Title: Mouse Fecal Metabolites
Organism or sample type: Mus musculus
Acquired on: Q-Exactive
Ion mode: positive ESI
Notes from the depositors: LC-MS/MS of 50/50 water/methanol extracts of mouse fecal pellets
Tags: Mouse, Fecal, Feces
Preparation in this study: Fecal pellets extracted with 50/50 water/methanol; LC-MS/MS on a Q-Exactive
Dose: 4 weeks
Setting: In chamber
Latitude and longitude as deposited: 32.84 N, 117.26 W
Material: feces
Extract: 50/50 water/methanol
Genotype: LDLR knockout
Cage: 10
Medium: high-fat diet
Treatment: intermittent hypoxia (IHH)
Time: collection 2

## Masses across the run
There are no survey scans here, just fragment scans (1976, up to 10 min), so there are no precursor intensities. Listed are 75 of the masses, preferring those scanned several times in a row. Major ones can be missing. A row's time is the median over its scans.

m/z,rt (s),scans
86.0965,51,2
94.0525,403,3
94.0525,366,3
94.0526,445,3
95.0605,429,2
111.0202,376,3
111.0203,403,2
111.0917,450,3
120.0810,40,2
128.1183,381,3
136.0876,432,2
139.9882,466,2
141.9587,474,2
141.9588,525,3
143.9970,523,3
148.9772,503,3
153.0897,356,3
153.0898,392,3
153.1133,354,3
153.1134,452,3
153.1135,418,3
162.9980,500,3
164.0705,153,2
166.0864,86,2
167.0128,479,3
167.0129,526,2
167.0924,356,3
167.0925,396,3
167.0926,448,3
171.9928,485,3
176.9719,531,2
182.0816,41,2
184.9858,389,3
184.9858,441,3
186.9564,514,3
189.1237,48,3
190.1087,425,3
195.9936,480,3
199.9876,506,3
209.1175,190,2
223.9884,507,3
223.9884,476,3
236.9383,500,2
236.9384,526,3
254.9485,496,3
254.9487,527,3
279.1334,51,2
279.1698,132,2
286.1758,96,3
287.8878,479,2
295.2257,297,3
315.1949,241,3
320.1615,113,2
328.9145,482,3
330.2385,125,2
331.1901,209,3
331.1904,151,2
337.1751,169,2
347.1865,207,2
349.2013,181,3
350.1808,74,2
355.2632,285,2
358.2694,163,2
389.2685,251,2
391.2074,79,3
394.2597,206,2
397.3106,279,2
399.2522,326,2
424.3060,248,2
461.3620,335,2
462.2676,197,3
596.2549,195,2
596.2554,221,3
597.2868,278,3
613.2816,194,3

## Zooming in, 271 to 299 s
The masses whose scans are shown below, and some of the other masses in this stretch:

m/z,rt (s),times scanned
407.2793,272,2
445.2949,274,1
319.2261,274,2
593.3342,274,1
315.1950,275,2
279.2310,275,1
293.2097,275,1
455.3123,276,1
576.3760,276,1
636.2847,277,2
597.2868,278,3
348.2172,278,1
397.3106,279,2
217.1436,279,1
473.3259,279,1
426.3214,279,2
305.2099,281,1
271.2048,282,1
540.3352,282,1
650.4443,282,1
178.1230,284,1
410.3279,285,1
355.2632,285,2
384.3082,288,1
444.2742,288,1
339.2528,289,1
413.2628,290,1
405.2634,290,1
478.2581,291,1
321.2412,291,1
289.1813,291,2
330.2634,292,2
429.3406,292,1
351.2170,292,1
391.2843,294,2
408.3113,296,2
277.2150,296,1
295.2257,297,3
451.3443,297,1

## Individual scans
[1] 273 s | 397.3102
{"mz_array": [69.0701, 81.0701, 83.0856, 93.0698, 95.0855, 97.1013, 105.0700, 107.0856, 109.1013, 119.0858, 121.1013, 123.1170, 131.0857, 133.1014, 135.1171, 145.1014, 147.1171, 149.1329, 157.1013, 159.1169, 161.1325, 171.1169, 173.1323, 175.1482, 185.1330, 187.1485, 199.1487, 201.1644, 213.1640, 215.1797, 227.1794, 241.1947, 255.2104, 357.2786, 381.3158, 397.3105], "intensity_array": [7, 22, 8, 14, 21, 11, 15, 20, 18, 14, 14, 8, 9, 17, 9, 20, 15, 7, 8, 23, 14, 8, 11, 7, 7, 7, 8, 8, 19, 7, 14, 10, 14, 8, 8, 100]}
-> Ion formula C27H41O2+; adduct and structure open. Class: Steroids and steroid derivatives.
Peak formulas, by exact mass:
69.0701 = C5H9+
81.0701 = C6H9+
83.0856 = C6H11+
93.0698 = C7H9+
95.0855 = C7H11+
97.1013 = C7H13+
105.0700 = C8H9+
107.0856 = C8H11+
109.1013 = C8H13+
119.0858 = C9H11+
121.1013 = C9H13+
123.1170 = C9H15+
131.0857 = C10H11+
133.1014 = C10H13+
135.1171 = C10H15+
145.1014 = C11H13+
147.1171 = C11H15+
149.1329 = C11H17+
157.1013 = C12H13+
159.1169 = C12H15+
161.1325 = C12H17+
171.1169 = C13H15+
173.1323 = C13H17+
175.1482 = C13H19+
185.1330 = C14H17+
187.1485 = C14H19+
199.1487 = C15H19+ (C12H22O2 lost)
201.1644 = C15H21+ (C12H20O2 lost)
213.1640 = C16H21+ (C11H20O2 lost)
215.1797 = C16H23+ (C11H18O2 lost)
227.1794 = C17H23+ (C10H18O2 lost)
241.1947 = C18H25+ (C9H16O2 lost)
255.2104 = C19H27+ (C8H14O2 lost)
357.2786 = C24H37O2+ (C3H4 lost)
397.3105 = precursor

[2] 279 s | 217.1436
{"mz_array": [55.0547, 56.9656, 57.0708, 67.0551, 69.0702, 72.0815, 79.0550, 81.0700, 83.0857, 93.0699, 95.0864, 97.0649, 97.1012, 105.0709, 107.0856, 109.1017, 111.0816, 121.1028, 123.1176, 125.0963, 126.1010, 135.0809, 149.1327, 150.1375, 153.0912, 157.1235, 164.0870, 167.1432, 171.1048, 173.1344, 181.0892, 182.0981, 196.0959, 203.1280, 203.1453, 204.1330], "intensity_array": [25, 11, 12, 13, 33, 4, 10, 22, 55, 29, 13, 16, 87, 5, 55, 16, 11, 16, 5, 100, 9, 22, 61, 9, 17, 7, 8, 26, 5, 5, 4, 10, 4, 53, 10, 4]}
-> Ion C11H21O4+, likely [M+H]+ of C11H20O4; structure open.
Peak formulas, by exact mass:
55.0547 = C4H7+ (C7H14O4 lost)
57.0708 = C4H9+ (C7H12O4 lost)
67.0551 = C5H7+ (C6H14O4 lost)
69.0702 = C5H9+ (C6H12O4 lost)
79.0550 = C6H7+
81.0700 = C6H9+ (C5H12O4 lost)
83.0857 = C6H11+ (C5H10O4 lost)
93.0699 = C7H9+
95.0864 = C7H11+ (C4H10O4 lost)
97.0649 = C6H9O+ (C5H12O3 lost)
97.1012 = C7H13+ (C4H8O4 lost)
105.0709 = C8H9+
107.0856 = C8H11+
109.1017 = C8H13+ (C3H8O4 lost)
111.0816 = C7H11O+ (C4H10O3 lost)
123.1176 = C9H15+ (C2H6O4 lost)
125.0963 = C8H13O+ (C3H8O3 lost)
135.0809 = C9H11O+
153.0912 = C9H13O2+
157.1235 = C9H17O2+ (C2H4O2 lost)
203.1280 = C10H19O4+ (CH2 lost)

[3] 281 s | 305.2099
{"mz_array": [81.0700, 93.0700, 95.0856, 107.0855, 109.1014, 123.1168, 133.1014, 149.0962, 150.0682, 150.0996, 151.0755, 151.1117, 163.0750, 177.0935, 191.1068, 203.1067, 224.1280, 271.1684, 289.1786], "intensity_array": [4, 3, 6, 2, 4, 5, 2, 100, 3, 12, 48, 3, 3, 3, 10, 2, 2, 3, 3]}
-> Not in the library, but it fragments like 5'-Carboxy-alpha-chromanol (Cc1c(C)c2c(c(C)c1O)CCC(C)(CCCC(C)C(=O)O)O2) offset by -15.9949 = -O. 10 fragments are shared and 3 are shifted. That gives C19H28O3 ([M+H]+). The scaffold is a hypothesis.
Peak formulas, by exact mass:
81.0700 = C6H9+
93.0700 = C7H9+
95.0856 = C7H11+
107.0855 = C8H11+ (C11H18O3 lost)
109.1014 = C8H13+ (C11H16O3 lost)
123.1168 = C9H15+ (C10H14O3 lost)
133.1014 = C10H13+ (C9H16O3 lost)
149.0962 = C10H13O+ (C9H16O2 lost)
151.1117 = C10H15O+ (C9H14O2 lost)

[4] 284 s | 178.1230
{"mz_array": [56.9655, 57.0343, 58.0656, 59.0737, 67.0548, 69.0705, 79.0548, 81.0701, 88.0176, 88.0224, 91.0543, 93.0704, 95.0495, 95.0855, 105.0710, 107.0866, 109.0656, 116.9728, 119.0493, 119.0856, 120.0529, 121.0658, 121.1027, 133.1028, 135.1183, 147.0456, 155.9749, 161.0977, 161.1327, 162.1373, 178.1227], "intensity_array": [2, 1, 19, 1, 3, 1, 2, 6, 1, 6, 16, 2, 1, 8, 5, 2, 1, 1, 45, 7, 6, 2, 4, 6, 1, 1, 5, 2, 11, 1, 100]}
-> Ion formula C11H16NO+; adduct and structure open.
Possible structures for C11H16NO [M]+ (probability):
16% (2-formylphenyl)methyl-trimethylazanium, C[N+](C)(C)Cc1ccccc1C=O
9% trimethyl(phenacyl)azanium, C[N+](C)(C)CC(=O)c1ccccc1
6% (3-formylphenyl)methyl-trimethylazanium, C[N+](C)(C)Cc1cccc(C=O)c1
69% none of these
Peak formulas, by exact mass:
58.0656 = C3H8N+ (C8H8O lost)
67.0548 = C5H7+ (C6H9NO lost)
81.0701 = C6H9+ (C5H7NO lost)
91.0543 = C7H7+ (C4H9NO lost)
95.0855 = C7H11+ (C4H5NO lost)
105.0710 = C8H9+ (C3H7NO lost)
107.0866 = C8H11+ (C3H5NO lost)
119.0493 = C8H7O+ (C3H9N lost)
119.0856 = C9H11+ (C2H5NO lost)
178.1227 = precursor

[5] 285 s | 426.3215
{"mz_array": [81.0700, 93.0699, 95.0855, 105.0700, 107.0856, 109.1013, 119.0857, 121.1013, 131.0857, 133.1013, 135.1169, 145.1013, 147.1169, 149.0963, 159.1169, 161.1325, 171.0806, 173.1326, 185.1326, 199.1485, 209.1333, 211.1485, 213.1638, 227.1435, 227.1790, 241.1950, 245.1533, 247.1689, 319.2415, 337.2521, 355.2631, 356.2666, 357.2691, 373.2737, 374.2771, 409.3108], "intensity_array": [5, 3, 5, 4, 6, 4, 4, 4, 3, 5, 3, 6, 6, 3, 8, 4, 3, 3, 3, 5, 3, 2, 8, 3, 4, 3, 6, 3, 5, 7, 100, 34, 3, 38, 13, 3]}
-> [M+NH4]+ of cholic acid (C24H40O5); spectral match. C(C)(CCC(=O)O)C1CCC2C3C(O)CC4CC(O)CCC4(C)C3CC(O)C12C. Class: Steroids and steroid derivatives.
Peak formulas, by exact mass:
81.0700 = C6H9+
93.0699 = C7H9+
95.0855 = C7H11+
105.0700 = C8H9+
107.0856 = C8H11+
119.0857 = C9H11+
121.1013 = C9H13+
131.0857 = C10H11+
133.1013 = C10H13+
135.1169 = C10H15+
145.1013 = C11H13+
147.1169 = C11H15+
159.1169 = C12H15+
161.1325 = C12H17+
173.1326 = C13H17+
185.1326 = C14H17+
199.1485 = C15H19+
209.1333 = C16H17+
213.1638 = C16H21+
227.1435 = C16H19O+
227.1790 = C17H23+
337.2521 = C24H33O+
355.2631 = C24H35O2+
373.2737 = C24H37O3+ (2 H2O + NH3 lost)

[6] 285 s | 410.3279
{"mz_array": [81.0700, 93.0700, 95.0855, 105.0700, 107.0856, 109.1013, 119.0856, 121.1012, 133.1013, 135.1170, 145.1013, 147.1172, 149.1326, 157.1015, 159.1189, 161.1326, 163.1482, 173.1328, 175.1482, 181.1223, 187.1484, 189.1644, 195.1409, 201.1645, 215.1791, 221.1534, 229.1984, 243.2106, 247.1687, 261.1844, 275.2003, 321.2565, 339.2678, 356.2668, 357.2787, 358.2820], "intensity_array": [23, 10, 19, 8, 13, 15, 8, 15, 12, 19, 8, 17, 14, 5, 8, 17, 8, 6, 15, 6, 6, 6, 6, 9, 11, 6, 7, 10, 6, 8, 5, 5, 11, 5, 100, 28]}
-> Tentative: ChenoDeoxyCholic acid (C24H40O4, [M+NH4]+), CC(CCC(=O)O)C1CCC2C3C(O)CC4CC(O)CCC4(C)C3CCC12C, or a close isomer. The spectrum does not separate it from Deoxycholic acid (CC(CCC(=O)O)C1CCC2C3CCC4CC(O)CCC4(C)C3CC(O)C12C). (Lipids and lipid-like molecules / Steroids and steroid derivatives).
Peak formulas, by exact mass:
81.0700 = C6H9+
93.0700 = C7H9+
95.0855 = C7H11+
105.0700 = C8H9+
107.0856 = C8H11+
109.1013 = C8H13+
119.0856 = C9H11+
121.1012 = C9H13+
133.1013 = C10H13+
135.1170 = C10H15+
145.1013 = C11H13+
147.1172 = C11H15+
149.1326 = C11H17+
161.1326 = C12H17+
163.1482 = C12H19+
175.1482 = C13H19+
181.1223 = C11H17O2+
189.1644 = C14H21+
201.1645 = C15H21+
215.1791 = C16H23+
221.1534 = C14H21O2+ (C10H23NO2 lost)
321.2565 = C24H33+
339.2678 = C24H35O+
357.2787 = C24H37O2+ (2 H2O + NH3 lost)

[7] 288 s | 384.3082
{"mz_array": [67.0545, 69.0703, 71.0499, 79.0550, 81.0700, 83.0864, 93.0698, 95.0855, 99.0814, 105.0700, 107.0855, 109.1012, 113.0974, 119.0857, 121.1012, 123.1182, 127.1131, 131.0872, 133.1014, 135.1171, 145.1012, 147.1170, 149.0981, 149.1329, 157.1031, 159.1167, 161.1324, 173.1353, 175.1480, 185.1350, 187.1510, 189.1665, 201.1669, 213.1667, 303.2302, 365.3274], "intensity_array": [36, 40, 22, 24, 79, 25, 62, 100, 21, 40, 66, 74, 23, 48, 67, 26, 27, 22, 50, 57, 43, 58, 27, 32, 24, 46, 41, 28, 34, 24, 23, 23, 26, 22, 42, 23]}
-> Ion C22H42NO4+, likely [M+NH4]+ of C22H38O4; structure open.
Peak formulas, by exact mass:
67.0545 = C5H7+
69.0703 = C5H9+
71.0499 = C4H7O+
79.0550 = C6H7+
81.0700 = C6H9+
83.0864 = C6H11+
93.0698 = C7H9+
95.0855 = C7H11+
99.0814 = C6H11O+
105.0700 = C8H9+
107.0855 = C8H11+
109.1012 = C8H13+
119.0857 = C9H11+
121.1012 = C9H13+
133.1014 = C10H13+
135.1171 = C10H15+
145.1012 = C11H13+
147.1170 = C11H15+
149.1329 = C11H17+
159.1167 = C12H15+
161.1324 = C12H17+
175.1480 = C13H19+
303.2302 = C20H31O2+

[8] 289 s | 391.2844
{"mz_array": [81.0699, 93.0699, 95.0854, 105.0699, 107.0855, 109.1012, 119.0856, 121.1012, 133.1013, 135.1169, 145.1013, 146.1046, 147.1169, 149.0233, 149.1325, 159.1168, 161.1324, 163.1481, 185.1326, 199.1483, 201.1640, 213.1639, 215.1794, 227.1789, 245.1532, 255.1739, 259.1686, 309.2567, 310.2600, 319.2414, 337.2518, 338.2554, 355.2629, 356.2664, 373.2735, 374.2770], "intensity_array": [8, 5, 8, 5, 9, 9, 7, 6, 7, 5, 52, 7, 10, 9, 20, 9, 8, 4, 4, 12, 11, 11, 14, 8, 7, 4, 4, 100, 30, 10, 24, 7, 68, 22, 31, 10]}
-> 12-Ketolithocholic acid, C24H38O4, [M+H]+, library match (level 2). SMILES CC(CCC(=O)O)C1CCC2C3CCC4CC(O)CCC4(C)C3CC(=O)C12C.
Peak formulas, by exact mass:
81.0699 = C6H9+
93.0699 = C7H9+
95.0854 = C7H11+
105.0699 = C8H9+
107.0855 = C8H11+
109.1012 = C8H13+
119.0856 = C9H11+
121.1012 = C9H13+
133.1013 = C10H13+
135.1169 = C10H15+
145.1013 = C11H13+
147.1169 = C11H15+
149.1325 = C11H17+
159.1168 = C12H15+
161.1324 = C12H17+
163.1481 = C12H19+
185.1326 = C14H17+
199.1483 = C15H19+ (C9H20O4 lost)
201.1640 = C15H21+ (C9H18O4 lost)
213.1639 = C16H21+ (C8H18O4 lost)
215.1794 = C16H23+ (C8H16O4 lost)
227.1789 = C17H23+ (C7H16O4 lost)
245.1532 = C16H21O2+ (C8H18O2 lost)
259.1686 = C17H23O2+ (C7H16O2 lost)
309.2567 = C23H33+
319.2414 = C24H31+
337.2518 = C24H33O+ (3 H2O lost)
355.2629 = C24H35O2+ (2 H2O lost)
373.2735 = C24H37O3+ (H2O lost)

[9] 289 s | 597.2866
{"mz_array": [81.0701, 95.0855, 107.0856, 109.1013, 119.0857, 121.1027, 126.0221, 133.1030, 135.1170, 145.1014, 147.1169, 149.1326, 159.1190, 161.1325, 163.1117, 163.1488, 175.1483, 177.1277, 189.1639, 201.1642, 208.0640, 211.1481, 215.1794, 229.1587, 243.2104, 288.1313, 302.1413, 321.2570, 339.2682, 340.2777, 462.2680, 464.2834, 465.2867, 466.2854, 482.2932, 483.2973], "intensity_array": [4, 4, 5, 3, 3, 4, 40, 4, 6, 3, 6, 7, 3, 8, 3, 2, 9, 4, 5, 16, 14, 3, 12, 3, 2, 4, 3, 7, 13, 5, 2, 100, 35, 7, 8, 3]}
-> Taurochenodeoxycholic acid 3-sulfate, CC(CCC(=O)NCCS(=O)(=O)O)C1CCC2C3C(O)CC4CC(OS(=O)(=O)O)CCC4(C)C3CCC12C or a close isomer (C26H45NO9S2, [M+NH4]+). Class: Steroids and steroid derivatives.
Possible structures for C26H45NO9S2 [M+NH4]+ (probability):
38% Taurochenodeoxycholic acid 3-sulfate, CC(CCC(=O)NCCS(=O)(=O)O)C1CCC2C3C(O)CC4CC(OS(=O)(=O)O)CCC4(C)C3CCC12C
12% Taurochenodeoxycholic acid 7-sulfate, CC(CCC(=O)NCCS(=O)(=O)O)C1CCC2C3C(OS(=O)(=O)O)CC4CC(O)CCC4(C)C3CCC12C
9% taurodeoxycholic acid 3-sulfate, CC(CCC(=O)NCCS(=O)(=O)O)C1CCC2C3CCC4CC(OS(=O)(=O)O)CCC4(C)C3CC(O)C12C
41% none of these
Peak formulas, by exact mass:
81.0701 = C6H9+
107.0856 = C8H11+
126.0221 = C2H8NO3S+
135.1170 = C10H15+
147.1169 = C11H15+
149.1326 = C11H17+
161.1325 = C12H17+
175.1483 = C13H19+
189.1639 = C14H21+
201.1642 = C15H21+
208.0640 = C7H14NO4S+
215.1794 = C16H23+
339.2682 = C24H35O+
464.2834 = C22H42NO9+ (C4H7NS2 lost)

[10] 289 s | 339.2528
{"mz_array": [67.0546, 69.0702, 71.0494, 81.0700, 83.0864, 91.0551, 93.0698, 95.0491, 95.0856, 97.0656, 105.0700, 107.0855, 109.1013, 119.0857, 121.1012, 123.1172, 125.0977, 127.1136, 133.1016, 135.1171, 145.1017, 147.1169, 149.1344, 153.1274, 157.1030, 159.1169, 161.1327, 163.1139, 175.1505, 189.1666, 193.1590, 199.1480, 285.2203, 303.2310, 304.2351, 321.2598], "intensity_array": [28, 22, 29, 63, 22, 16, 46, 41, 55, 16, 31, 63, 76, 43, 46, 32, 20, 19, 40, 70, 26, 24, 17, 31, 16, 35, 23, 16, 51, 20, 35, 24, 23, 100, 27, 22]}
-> Ion C20H35O4+, likely [M+H]+ of C20H34O4; structure open.
Peak formulas, by exact mass:
67.0546 = C5H7+
69.0702 = C5H9+
71.0494 = C4H7O+
81.0700 = C6H9+
83.0864 = C6H11+
91.0551 = C7H7+
93.0698 = C7H9+
95.0491 = C6H7O+
95.0856 = C7H11+
97.0656 = C6H9O+
105.0700 = C8H9+
107.0855 = C8H11+
109.1013 = C8H13+
119.0857 = C9H11+
121.1012 = C9H13+
123.1172 = C9H15+
133.1016 = C10H13+
135.1171 = C10H15+
145.1017 = C11H13+
147.1169 = C11H15+ (C9H20O4 lost)
153.1274 = C10H17O+ (C10H18O3 lost)
159.1169 = C12H15+
161.1327 = C12H17+ (C8H18O4 lost)
193.1590 = C13H21O+ (C7H14O3 lost)
285.2203 = C20H29O+ (3 H2O lost)
303.2310 = C20H31O2+ (2 H2O lost)

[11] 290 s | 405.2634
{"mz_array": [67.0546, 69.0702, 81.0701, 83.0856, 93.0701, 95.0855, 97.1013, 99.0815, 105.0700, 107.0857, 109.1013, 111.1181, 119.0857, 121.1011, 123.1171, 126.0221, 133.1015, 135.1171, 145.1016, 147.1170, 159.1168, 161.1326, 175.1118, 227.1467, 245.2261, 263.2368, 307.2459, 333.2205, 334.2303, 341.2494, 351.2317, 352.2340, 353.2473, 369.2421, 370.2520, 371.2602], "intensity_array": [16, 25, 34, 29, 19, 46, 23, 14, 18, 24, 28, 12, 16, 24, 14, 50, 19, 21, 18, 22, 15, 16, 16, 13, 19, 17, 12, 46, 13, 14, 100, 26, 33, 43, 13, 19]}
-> Ion C24H37O5+, likely [M+H]+ of C24H36O5; structure open.
Possible structures for C24H36O5 [M+H]+ (probability):
7% 6,7-diketolithocholic acid, CC(CCC(=O)O)C1CCC2C3C(=O)C(=O)C4CC(O)CCC4(C)C3CCC12C
4% 2beta,3beta-Dihydroxy-6-oxo-5alpha-chol-7-en-24-oic acid, CC(CCC(=O)O)C1CCC2C3=CC(=O)C4CC(O)C(O)CC4(C)C3CCC21C
89% none of these
Peak formulas, by exact mass:
67.0546 = C5H7+
69.0702 = C5H9+
81.0701 = C6H9+
83.0856 = C6H11+
93.0701 = C7H9+
95.0855 = C7H11+
97.1013 = C7H13+
99.0815 = C6H11O+
105.0700 = C8H9+
107.0857 = C8H11+
109.1013 = C8H13+
119.0857 = C9H11+
121.1011 = C9H13+
123.1171 = C9H15+
133.1015 = C10H13+
135.1171 = C10H15+
145.1016 = C11H13+
147.1170 = C11H15+
159.1168 = C12H15+
161.1326 = C12H17+
175.1118 = C12H15O+
245.2261 = C18H29+ (C6H8O5 lost)
263.2368 = C18H31O+ (C6H6O4 lost)
333.2205 = C24H29O+
334.2303 = C24H30O+•
341.2494 = C23H33O2+ (CH2O2 + H2O lost)
351.2317 = C24H31O2+ (3 H2O lost)
369.2421 = C24H33O3+ (2 H2O lost)
370.2520 = C24H34O3+•

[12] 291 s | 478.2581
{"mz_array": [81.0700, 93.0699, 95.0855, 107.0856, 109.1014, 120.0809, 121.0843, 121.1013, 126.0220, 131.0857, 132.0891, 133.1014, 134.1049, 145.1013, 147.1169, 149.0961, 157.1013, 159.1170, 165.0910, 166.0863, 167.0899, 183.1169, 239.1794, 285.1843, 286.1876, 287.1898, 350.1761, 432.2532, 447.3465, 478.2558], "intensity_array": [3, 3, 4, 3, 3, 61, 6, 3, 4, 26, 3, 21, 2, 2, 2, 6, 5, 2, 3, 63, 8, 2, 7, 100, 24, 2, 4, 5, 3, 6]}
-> Ion C29H36NO5+, likely [M+H]+ of C29H35NO5; structure open.
Peak formulas, by exact mass:
95.0855 = C7H11+
120.0809 = C8H10N+
131.0857 = C10H11+
133.1014 = C10H13+
149.0961 = C10H13O+
157.1013 = C12H13+
166.0863 = C9H12NO2+
239.1794 = C18H23+
285.1843 = C19H25O2+ (C10H11NO3 lost)
432.2532 = C28H34NO3+ (CH2O2 lost)
478.2558 = precursor

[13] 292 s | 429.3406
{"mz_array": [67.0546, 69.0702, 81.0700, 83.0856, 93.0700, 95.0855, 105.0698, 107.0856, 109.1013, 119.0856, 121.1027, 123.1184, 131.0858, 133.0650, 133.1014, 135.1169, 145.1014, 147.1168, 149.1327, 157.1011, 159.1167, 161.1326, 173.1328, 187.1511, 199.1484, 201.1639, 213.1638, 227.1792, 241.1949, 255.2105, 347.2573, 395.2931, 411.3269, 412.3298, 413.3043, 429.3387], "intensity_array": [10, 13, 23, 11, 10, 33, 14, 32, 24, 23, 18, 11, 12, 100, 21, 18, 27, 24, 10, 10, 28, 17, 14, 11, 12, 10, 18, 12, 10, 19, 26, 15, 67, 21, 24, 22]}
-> Small ions: 173.1328 C13H17+, 161.1326 C12H17+, 159.1167 C12H15+, 157.1011 C12H13+, 149.1327 C11H17+, 147.1168 C11H15+, 145.1014 C11H13+, 135.1169 C10H15+, 133.1014 C10H13+, 131.0858 C10H11+, 119.0856 C9H11+, 109.1013 C8H13+, 107.0856 C8H11+, 105.0698 C8H9+, 95.0855 C7H11+, 93.0700 C7H9+, 83.0856 C6H11+, 81.0700 C6H9+, 69.0702 C5H9+, 67.0546 C5H7+. Formula candidates: C25H49O3S+ 0.14.

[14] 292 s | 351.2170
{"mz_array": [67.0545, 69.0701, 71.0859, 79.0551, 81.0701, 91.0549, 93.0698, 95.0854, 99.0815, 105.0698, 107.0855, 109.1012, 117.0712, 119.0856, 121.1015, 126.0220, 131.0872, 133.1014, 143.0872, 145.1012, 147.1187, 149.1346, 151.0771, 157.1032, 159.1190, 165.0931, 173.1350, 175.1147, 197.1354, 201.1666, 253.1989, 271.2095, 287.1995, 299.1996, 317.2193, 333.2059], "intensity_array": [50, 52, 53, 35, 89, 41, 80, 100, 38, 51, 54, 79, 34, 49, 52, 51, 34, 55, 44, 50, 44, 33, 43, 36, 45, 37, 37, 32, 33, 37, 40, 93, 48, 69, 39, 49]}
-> Ion C20H31O5+, likely [M+H]+ of C20H30O5; structure open.

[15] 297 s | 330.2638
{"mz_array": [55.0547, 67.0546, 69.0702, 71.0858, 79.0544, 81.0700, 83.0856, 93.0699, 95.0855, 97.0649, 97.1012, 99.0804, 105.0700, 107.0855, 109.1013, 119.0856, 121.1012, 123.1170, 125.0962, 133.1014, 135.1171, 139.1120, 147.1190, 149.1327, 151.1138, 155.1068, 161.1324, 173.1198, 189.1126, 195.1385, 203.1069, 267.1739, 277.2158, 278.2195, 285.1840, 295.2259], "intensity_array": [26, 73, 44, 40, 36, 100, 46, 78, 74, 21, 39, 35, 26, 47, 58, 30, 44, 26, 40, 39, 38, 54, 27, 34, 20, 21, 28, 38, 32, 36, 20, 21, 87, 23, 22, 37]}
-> Ion formula C18H36NO4+; adduct and structure open.
Peak formulas, by exact mass:
55.0547 = C4H7+
67.0546 = C5H7+
69.0702 = C5H9+
71.0858 = C5H11+
79.0544 = C6H7+
81.0700 = C6H9+
83.0856 = C6H11+
93.0699 = C7H9+
95.0855 = C7H11+
97.0649 = C6H9O+
97.1012 = C7H13+
99.0804 = C6H11O+
105.0700 = C8H9+
107.0855 = C8H11+
109.1013 = C8H13+
119.0856 = C9H11+
121.1012 = C9H13+
123.1170 = C9H15+
125.0962 = C8H13O+
133.1014 = C10H13+
135.1171 = C10H15+
139.1120 = C9H15O+ (C9H21NO3 lost)
149.1327 = C11H17+
155.1068 = C9H15O2+ (C9H21NO2 lost)
161.1324 = C12H17+
173.1198 = C12H15N+•
189.1126 = C9H17O4+ (C9H19N lost)
277.2158 = C18H29O2+ (2 H2O + NH3 lost)
295.2259 = C18H31O3+ (H2O + NH3 lost)

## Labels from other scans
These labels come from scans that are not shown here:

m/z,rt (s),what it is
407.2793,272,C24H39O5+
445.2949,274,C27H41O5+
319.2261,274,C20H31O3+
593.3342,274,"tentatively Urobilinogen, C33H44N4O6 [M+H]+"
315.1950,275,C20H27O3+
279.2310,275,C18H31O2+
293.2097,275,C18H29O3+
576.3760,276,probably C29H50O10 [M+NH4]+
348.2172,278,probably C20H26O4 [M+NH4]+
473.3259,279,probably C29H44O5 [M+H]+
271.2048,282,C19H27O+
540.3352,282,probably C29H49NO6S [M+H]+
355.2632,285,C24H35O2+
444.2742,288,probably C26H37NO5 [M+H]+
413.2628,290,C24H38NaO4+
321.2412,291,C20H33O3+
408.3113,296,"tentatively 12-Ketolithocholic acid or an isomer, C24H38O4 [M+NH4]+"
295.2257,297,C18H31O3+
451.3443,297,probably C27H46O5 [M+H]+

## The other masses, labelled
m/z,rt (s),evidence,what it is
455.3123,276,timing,probably [M+H-H2O]+ of the molecule that gives 473.3259 (C29H44O5)
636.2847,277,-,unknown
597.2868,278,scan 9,"Taurochenodeoxycholic acid 3-sulfate or an isomer, C26H45NO9S2 [M+NH4]+"
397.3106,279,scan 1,C27H41O2+
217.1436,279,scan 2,probably C11H20O4 [M+H]+
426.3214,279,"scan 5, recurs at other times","putatively cholic acid, C24H40O5 [M+NH4]+ (perhaps background, or a peak's tail)"
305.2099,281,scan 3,probably C19H28O3 [M+H]+
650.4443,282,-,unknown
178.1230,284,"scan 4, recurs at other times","C11H16NO+ (perhaps background, or a peak's tail)"
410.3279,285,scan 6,"tentatively ChenoDeoxyCholic acid or an isomer, C24H40O4 [M+NH4]+"
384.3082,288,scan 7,probably C22H38O4 [M+NH4]+
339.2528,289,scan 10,probably C20H34O4 [M+H]+
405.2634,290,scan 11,probably C24H36O5 [M+H]+
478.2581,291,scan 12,probably C29H35NO5 [M+H]+
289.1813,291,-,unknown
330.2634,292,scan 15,C18H36NO4+
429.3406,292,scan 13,unknown
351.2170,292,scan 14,probably C20H30O5 [M+H]+
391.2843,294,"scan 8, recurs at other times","putatively 12-Ketolithocholic acid, C24H38O4 [M+H]+ (perhaps background, or a peak's tail)"
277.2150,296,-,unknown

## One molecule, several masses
- At 279 s, 2 masses probably come from one molecule, C29H44O5: 473.3259 [M+H]+ and 455.3123 [M+H-H2O]+.